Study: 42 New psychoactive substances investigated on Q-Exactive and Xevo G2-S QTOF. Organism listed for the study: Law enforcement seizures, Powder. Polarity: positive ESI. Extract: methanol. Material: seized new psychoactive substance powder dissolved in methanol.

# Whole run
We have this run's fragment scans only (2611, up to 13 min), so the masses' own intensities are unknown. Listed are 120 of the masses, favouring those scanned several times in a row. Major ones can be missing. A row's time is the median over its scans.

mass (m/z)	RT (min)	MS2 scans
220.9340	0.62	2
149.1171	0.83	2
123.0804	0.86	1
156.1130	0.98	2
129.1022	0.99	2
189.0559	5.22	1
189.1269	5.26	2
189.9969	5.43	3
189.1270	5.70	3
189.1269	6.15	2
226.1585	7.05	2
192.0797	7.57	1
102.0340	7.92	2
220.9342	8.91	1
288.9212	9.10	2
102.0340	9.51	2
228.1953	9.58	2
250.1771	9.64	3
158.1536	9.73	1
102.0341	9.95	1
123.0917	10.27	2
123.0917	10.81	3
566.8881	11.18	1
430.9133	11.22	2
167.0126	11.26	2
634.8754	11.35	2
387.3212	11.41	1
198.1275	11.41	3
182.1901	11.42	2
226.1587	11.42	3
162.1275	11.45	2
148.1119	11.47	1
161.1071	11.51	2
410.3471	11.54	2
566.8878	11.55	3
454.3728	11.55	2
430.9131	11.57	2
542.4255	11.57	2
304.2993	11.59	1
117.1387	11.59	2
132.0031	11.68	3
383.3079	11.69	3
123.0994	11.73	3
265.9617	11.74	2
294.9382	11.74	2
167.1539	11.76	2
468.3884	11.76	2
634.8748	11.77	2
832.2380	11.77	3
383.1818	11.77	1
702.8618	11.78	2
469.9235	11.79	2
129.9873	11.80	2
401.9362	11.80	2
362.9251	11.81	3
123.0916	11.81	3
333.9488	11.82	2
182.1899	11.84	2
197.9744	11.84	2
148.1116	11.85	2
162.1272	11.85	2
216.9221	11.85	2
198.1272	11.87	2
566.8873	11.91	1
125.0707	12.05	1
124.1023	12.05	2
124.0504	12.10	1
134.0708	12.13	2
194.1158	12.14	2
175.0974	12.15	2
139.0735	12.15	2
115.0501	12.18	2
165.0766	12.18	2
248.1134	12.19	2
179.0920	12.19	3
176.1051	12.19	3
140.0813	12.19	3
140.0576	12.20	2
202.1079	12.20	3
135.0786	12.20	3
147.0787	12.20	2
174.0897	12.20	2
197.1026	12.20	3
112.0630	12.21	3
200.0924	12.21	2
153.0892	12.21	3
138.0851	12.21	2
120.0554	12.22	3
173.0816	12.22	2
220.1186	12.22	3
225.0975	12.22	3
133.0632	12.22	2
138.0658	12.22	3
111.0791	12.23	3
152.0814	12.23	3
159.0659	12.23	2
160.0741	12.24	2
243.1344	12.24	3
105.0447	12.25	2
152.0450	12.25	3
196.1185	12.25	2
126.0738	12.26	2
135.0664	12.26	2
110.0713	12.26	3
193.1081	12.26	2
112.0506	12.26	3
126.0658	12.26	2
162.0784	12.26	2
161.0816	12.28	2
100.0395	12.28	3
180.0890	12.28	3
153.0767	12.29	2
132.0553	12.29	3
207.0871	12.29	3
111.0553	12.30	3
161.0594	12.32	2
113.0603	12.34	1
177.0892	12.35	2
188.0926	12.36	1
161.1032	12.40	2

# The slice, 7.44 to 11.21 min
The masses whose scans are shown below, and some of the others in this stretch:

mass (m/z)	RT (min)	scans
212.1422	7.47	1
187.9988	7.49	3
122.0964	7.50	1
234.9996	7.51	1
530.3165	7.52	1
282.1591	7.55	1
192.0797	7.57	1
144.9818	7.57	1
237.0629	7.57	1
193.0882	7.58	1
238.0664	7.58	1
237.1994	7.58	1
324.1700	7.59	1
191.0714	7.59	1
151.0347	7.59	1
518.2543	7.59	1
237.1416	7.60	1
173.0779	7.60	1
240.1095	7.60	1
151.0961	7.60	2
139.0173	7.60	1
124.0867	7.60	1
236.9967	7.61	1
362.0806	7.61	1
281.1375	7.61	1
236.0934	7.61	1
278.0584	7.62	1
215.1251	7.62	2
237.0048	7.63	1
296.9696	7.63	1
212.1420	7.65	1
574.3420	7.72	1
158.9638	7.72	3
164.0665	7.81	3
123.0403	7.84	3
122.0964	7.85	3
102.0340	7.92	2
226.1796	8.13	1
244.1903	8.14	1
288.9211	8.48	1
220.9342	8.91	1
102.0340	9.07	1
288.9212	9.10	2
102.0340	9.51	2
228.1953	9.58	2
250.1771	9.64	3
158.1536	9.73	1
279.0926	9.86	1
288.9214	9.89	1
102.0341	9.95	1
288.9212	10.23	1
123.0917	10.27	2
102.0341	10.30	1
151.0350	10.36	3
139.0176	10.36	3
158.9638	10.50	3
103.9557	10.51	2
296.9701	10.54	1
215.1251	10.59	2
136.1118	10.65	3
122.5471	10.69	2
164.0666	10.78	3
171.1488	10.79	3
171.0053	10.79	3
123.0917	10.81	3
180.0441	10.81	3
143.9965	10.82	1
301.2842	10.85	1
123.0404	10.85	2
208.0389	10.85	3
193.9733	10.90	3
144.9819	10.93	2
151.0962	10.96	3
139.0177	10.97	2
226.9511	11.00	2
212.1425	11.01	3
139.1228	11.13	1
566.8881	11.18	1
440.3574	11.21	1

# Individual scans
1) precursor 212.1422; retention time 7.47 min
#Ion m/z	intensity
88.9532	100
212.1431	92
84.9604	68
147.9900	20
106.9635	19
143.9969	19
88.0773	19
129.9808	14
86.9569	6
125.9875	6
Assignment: Best ion formula, uncertain: C13H19NNa+. Another ion of the same compound would help confirm this. Some main peaks are unassigned, so the spectrum may be mixed.

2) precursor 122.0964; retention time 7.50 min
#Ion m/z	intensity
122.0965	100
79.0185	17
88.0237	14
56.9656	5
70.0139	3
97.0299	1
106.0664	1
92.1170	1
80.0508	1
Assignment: Ion formula C8H12N+; adduct and structure open. This scan alone may not settle the call.

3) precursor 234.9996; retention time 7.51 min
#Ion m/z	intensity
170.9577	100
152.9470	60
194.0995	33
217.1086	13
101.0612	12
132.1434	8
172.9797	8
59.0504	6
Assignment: Fragments with one fitting formula: 59.0504 C3H7O+.

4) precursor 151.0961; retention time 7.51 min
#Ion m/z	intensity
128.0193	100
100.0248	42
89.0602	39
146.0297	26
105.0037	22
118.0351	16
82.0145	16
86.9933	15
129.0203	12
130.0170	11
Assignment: Ion formula C6H15O4+; adduct and structure open. Some main peaks are unassigned, so the spectrum may be mixed.

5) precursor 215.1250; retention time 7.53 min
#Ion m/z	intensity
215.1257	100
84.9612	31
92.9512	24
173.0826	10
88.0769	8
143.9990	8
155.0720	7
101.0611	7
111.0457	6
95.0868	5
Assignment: No confident match or formula.

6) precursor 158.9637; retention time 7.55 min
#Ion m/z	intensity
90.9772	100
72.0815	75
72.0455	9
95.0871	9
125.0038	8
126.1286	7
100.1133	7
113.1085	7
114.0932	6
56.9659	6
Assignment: Not annotated.

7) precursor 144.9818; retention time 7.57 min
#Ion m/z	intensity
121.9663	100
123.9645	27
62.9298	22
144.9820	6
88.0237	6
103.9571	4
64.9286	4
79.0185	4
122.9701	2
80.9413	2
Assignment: Reads as inorganic or metal-containing ion. Estimated probability 0.80.

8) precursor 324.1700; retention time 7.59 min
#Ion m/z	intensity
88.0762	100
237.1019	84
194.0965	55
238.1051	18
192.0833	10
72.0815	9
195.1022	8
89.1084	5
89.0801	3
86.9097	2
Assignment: Ion C19H22N3O2+, likely [M+H]+ of C19H21N3O2; structure open. Estimated probability 0.82.
Peak assignments: 72.0815: C4H10N+ | 88.0762: C4H10NO+ | 89.1084: C4H13N2+ | 192.0833: C14H10N+ loss of C5H12N2O2 | 194.0965: C14H12N+ loss of C5H10N2O2 | 237.1019: C15H13N2O+ loss of C4H9NO

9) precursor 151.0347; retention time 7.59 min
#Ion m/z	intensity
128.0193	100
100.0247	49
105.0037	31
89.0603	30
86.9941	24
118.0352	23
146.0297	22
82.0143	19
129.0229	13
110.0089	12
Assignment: Likely magnesium adduct ion: MgC5H7N2O2+. Estimated probability 0.79.

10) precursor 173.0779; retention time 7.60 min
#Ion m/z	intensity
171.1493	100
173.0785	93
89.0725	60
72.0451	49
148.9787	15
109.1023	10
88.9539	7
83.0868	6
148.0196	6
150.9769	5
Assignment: Best ion formula, uncertain: C6H14NaO4+. Another ion of the same compound would help confirm this. Some main peaks are unassigned, so the spectrum may be mixed.

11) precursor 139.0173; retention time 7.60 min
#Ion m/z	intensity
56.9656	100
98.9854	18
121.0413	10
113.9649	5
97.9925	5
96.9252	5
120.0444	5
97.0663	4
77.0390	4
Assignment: Likely calcium adduct ion: CaC4H7N2O+. This scan alone may not settle the call. Estimated probability 0.90.

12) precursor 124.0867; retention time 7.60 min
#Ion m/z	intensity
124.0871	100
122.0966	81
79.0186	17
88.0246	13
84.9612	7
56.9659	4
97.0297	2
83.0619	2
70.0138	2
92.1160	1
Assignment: Best ion formula, uncertain: C6H10N3+.

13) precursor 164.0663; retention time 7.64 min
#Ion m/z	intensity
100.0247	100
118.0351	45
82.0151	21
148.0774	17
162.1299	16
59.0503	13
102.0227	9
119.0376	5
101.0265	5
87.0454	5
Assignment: Likely magnesium adduct ion: MgC6H10N3O+. Estimated probability 0.90.

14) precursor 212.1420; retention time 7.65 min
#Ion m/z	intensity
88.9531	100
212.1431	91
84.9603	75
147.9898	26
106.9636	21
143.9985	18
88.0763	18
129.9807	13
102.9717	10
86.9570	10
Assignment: Best ion formula, uncertain: C13H19NNa+. Another ion of the same compound would help confirm this. Some main peaks are unassigned, so the spectrum may be mixed.

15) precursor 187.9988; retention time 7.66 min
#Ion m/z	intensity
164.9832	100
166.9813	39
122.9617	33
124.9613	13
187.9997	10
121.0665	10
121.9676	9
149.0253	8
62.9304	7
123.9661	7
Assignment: Reads as inorganic or metal-containing ion. Estimated probability 0.80.

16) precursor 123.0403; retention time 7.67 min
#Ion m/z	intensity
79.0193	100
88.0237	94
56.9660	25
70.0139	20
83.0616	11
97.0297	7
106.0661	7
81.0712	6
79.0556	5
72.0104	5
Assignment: Not annotated.

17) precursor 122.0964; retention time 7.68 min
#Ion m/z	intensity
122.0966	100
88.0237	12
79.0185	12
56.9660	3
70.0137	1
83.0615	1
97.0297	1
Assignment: Ion formula C8H12N+; adduct and structure open. This scan alone may not settle the call.

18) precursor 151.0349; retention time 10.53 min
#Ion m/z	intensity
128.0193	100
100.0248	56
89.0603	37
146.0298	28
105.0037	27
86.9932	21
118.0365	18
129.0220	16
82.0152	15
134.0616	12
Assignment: Likely magnesium adduct ion: MgC5H7N2O2+. Estimated probability 0.79.

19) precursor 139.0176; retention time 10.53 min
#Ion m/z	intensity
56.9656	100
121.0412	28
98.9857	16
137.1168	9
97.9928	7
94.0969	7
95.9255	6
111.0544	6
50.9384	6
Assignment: Likely calcium adduct ion: CaC4H7N2O+. This scan alone may not settle the call. Estimated probability 0.90.

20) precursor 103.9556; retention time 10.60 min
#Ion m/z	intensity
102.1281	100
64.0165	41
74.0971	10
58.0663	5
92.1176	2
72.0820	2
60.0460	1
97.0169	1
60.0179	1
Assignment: Unassigned.

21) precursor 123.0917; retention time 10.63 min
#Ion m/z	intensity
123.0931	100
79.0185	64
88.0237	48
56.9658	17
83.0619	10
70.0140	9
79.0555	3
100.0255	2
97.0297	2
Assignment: Best ion formula, uncertain: C7H11N2+. The call may need more than this one scan.

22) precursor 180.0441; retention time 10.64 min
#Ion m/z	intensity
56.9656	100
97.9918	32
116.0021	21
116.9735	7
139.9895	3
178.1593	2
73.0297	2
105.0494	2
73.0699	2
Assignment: Likely calcium adduct ion: CaC6H10N3O+. Estimated probability 0.90.

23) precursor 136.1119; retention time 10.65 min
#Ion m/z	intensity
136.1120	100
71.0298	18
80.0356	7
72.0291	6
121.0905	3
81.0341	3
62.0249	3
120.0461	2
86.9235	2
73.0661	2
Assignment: Ion formula C9H14N+; adduct and structure open.

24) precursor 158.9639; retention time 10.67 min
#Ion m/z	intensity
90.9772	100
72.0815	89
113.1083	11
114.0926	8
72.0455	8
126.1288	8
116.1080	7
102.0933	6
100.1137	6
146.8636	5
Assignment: Unassigned.

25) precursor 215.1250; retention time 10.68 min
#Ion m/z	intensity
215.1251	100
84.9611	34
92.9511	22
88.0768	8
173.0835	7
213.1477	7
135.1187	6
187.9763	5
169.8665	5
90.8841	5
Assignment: Fragments with one fitting formula: 135.1187 C10H15+.

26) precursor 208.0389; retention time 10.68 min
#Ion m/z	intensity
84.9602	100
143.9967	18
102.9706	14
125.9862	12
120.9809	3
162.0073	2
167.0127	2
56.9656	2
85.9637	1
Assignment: Likely calcium adduct ion: CaC7H10N3O2+. Estimated probability 0.80.

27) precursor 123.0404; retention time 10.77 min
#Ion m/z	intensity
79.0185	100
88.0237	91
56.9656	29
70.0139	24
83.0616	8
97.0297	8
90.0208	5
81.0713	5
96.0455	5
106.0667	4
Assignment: Unknown.

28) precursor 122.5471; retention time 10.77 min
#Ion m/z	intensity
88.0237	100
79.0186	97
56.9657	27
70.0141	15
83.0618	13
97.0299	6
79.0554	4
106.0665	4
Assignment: Not annotated.

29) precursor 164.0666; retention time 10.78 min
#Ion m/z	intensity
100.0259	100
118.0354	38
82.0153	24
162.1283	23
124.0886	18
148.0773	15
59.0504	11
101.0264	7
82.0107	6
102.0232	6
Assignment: Likely magnesium adduct ion: MgC6H10N3O+. This scan alone may not settle the call. Estimated probability 0.85.

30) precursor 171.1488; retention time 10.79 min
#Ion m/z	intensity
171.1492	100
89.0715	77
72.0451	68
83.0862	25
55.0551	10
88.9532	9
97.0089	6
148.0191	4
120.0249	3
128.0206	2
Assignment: Tentatively 3-Cyclohexyl-1,1-dimethylurea, CN(C)C(=O)NC1CCCCC1 (C9H18N2O, [M+H]+). Estimated probability 0.50.
Peak assignments: 55.0551: C4H7+ loss of C5H12N2O | 72.0451: C3H6NO+ loss of C6H13N | 83.0862: C6H11+ loss of C3H8N2O | 89.0715: C3H9N2O+ loss of C6H10 | 171.1492: precursor
Chance of each structure for C9H18N2O [M+H]+: 3-Cyclohexyl-1,1-dimethylurea, CN(C)C(=O)NC1CCCCC1 (0.50) | none of these (0.50)

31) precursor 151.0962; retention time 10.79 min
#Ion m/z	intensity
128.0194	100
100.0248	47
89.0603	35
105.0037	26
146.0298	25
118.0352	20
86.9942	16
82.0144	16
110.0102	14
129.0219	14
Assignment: Ion formula C6H15O4+; adduct and structure open.

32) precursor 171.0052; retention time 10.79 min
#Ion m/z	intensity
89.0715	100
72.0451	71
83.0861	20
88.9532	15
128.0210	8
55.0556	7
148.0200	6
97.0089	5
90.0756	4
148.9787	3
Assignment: Unassigned.

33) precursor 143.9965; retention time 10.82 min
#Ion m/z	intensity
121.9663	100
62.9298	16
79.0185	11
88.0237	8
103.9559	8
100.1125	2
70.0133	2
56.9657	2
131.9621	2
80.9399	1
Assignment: Reads as inorganic or metal-containing ion. Estimated probability 0.80.

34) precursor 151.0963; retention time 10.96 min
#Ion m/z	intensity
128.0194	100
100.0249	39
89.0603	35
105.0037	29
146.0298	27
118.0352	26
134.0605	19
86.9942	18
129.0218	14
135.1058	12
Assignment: Ion formula C6H15O4+; adduct and structure open.

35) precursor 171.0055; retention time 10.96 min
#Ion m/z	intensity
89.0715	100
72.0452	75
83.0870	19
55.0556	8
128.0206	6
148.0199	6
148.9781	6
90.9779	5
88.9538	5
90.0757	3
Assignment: Unassigned.

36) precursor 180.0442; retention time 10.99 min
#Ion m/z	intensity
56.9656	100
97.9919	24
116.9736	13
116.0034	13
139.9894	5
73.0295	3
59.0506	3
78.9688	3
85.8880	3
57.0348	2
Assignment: Likely calcium adduct ion: CaC6H10N3O+. Estimated probability 0.62.

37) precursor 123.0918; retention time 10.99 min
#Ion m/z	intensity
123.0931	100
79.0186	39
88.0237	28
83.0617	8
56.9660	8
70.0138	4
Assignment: Fragments with one fitting formula: 83.0617 C4H7N2+.

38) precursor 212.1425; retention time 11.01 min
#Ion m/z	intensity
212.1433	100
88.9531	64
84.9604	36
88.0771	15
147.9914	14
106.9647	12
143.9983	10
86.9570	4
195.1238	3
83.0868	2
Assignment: Best ion formula, uncertain: C13H19NNa+. Another ion of the same compound would help confirm this. Some main peaks are unassigned, so the spectrum may be mixed.

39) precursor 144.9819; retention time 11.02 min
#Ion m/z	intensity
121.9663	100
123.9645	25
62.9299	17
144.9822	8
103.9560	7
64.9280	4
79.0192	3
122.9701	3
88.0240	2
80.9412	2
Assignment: Reads as inorganic or metal-containing ion. Estimated probability 0.80.

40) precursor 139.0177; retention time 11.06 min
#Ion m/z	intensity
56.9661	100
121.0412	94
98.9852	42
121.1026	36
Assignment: Likely calcium adduct ion: CaC4H7N2O+. This scan alone may not settle the call. Estimated probability 0.90.

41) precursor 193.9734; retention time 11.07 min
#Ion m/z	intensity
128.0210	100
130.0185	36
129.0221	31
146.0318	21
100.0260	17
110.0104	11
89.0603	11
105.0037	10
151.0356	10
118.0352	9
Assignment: Unknown.

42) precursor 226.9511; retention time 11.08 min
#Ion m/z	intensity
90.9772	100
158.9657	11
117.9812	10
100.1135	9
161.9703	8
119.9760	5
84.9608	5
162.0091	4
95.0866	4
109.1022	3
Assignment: Reads as salt cluster ion. Estimated probability 0.80.

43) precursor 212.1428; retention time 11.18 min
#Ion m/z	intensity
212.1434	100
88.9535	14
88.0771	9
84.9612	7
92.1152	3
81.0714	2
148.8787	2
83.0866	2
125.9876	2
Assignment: Best ion formula, uncertain: C13H19NNa+. Another ion of the same compound would help confirm this.

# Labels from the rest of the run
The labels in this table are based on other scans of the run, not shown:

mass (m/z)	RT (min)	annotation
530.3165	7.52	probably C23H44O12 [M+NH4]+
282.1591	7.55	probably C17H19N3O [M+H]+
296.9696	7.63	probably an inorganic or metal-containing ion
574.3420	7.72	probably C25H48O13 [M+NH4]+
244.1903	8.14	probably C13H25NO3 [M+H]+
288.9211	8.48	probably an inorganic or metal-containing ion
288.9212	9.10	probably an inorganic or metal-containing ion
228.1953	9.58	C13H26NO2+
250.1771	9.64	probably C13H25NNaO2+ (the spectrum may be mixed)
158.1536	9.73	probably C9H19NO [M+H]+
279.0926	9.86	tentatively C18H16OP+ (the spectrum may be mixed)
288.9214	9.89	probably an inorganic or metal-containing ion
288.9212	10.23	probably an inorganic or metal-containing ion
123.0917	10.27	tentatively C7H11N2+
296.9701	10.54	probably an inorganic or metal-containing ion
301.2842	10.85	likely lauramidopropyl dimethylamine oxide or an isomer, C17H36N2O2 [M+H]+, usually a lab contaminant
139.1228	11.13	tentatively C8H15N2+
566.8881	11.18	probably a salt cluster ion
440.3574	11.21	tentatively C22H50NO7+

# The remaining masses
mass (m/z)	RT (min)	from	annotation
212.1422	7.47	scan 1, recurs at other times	tentatively C13H19NNa+ (the spectrum may be mixed) (perhaps background, or a peak's tail)
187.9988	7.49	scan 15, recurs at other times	probably an inorganic or metal-containing ion (perhaps background, or a peak's tail)
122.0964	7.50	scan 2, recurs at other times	probably C8H12N+ (perhaps background, or a peak's tail)
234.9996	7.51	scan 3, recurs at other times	unknown (perhaps background, or a peak's tail)
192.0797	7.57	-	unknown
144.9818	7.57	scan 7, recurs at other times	probably an inorganic or metal-containing ion (perhaps background, or a peak's tail)
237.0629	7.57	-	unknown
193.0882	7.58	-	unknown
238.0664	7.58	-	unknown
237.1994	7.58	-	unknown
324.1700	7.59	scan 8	probably C19H21N3O2 [M+H]+
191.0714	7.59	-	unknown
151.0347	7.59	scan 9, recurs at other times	probably a magnesium adduct ion (perhaps background, or a peak's tail)
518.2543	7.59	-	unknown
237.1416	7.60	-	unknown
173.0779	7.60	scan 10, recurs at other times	tentatively C6H14NaO4+ (the spectrum may be mixed) (perhaps background, or a peak's tail)
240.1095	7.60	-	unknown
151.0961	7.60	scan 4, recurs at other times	probably C6H15O4+ (the spectrum may be mixed) (perhaps background, or a peak's tail)
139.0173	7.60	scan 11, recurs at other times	probably a calcium adduct ion (perhaps background, or a peak's tail)
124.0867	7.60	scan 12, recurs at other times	tentatively C6H10N3+ (perhaps background, or a peak's tail)
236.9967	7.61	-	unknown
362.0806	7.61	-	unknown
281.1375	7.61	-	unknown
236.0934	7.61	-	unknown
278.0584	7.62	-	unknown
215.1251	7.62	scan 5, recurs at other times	unknown (perhaps background, or a peak's tail)
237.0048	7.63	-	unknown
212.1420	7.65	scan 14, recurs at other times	tentatively C13H19NNa+ (the spectrum may be mixed) (perhaps background, or a peak's tail)
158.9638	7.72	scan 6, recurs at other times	unknown (perhaps background, or a peak's tail)
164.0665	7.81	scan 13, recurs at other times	probably a magnesium adduct ion (perhaps background, or a peak's tail)
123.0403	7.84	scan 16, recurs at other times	unknown (perhaps background, or a peak's tail)
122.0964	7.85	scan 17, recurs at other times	probably C8H12N+ (perhaps background, or a peak's tail)
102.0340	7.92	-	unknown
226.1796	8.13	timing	probably [M+H-H2O]+ of the molecule that gives 244.1903 (C13H25NO3)
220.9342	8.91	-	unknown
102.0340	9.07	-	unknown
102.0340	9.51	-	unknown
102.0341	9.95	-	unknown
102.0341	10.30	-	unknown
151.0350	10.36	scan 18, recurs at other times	probably a magnesium adduct ion (perhaps background, or a peak's tail)
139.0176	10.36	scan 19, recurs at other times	probably a calcium adduct ion (perhaps background, or a peak's tail)
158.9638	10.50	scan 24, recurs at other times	unknown (perhaps background, or a peak's tail)
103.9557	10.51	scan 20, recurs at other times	unknown (perhaps background, or a peak's tail)
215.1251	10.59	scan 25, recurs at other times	unknown (perhaps background, or a peak's tail)
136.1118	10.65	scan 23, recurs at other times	probably C9H14N+ (perhaps background, or a peak's tail)
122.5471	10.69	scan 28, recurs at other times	unknown (perhaps background, or a peak's tail)
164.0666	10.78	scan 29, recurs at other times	probably a magnesium adduct ion (perhaps background, or a peak's tail)
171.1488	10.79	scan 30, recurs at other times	tentatively 3-Cyclohexyl-1,1-dimethylurea, C9H18N2O [M+H]+ (perhaps background, or a peak's tail)
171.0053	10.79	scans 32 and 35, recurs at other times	unknown (perhaps background, or a peak's tail)
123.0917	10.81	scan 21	tentatively C7H11N2+
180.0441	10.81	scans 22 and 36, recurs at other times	probably a calcium adduct ion (perhaps background, or a peak's tail)
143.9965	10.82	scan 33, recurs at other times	probably an inorganic or metal-containing ion (perhaps background, or a peak's tail)
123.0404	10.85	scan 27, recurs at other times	unknown (perhaps background, or a peak's tail)
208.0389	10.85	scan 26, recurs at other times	probably a calcium adduct ion (perhaps background, or a peak's tail)
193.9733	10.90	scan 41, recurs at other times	unknown (perhaps background, or a peak's tail)
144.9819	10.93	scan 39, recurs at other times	probably an inorganic or metal-containing ion (perhaps background, or a peak's tail)
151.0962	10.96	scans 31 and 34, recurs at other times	probably C6H15O4+ (perhaps background, or a peak's tail)
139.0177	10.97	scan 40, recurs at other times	probably a calcium adduct ion (perhaps background, or a peak's tail)
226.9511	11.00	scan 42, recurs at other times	probably a salt cluster ion (perhaps background, or a peak's tail)
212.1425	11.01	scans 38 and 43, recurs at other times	tentatively C13H19NNa+ (the spectrum may be mixed) (perhaps background, or a peak's tail)

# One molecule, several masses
- At 8.14 min, 2 masses probably come from one molecule, C13H25NO3: 244.1903 [M+H]+ and 226.1796 [M+H-H2O]+.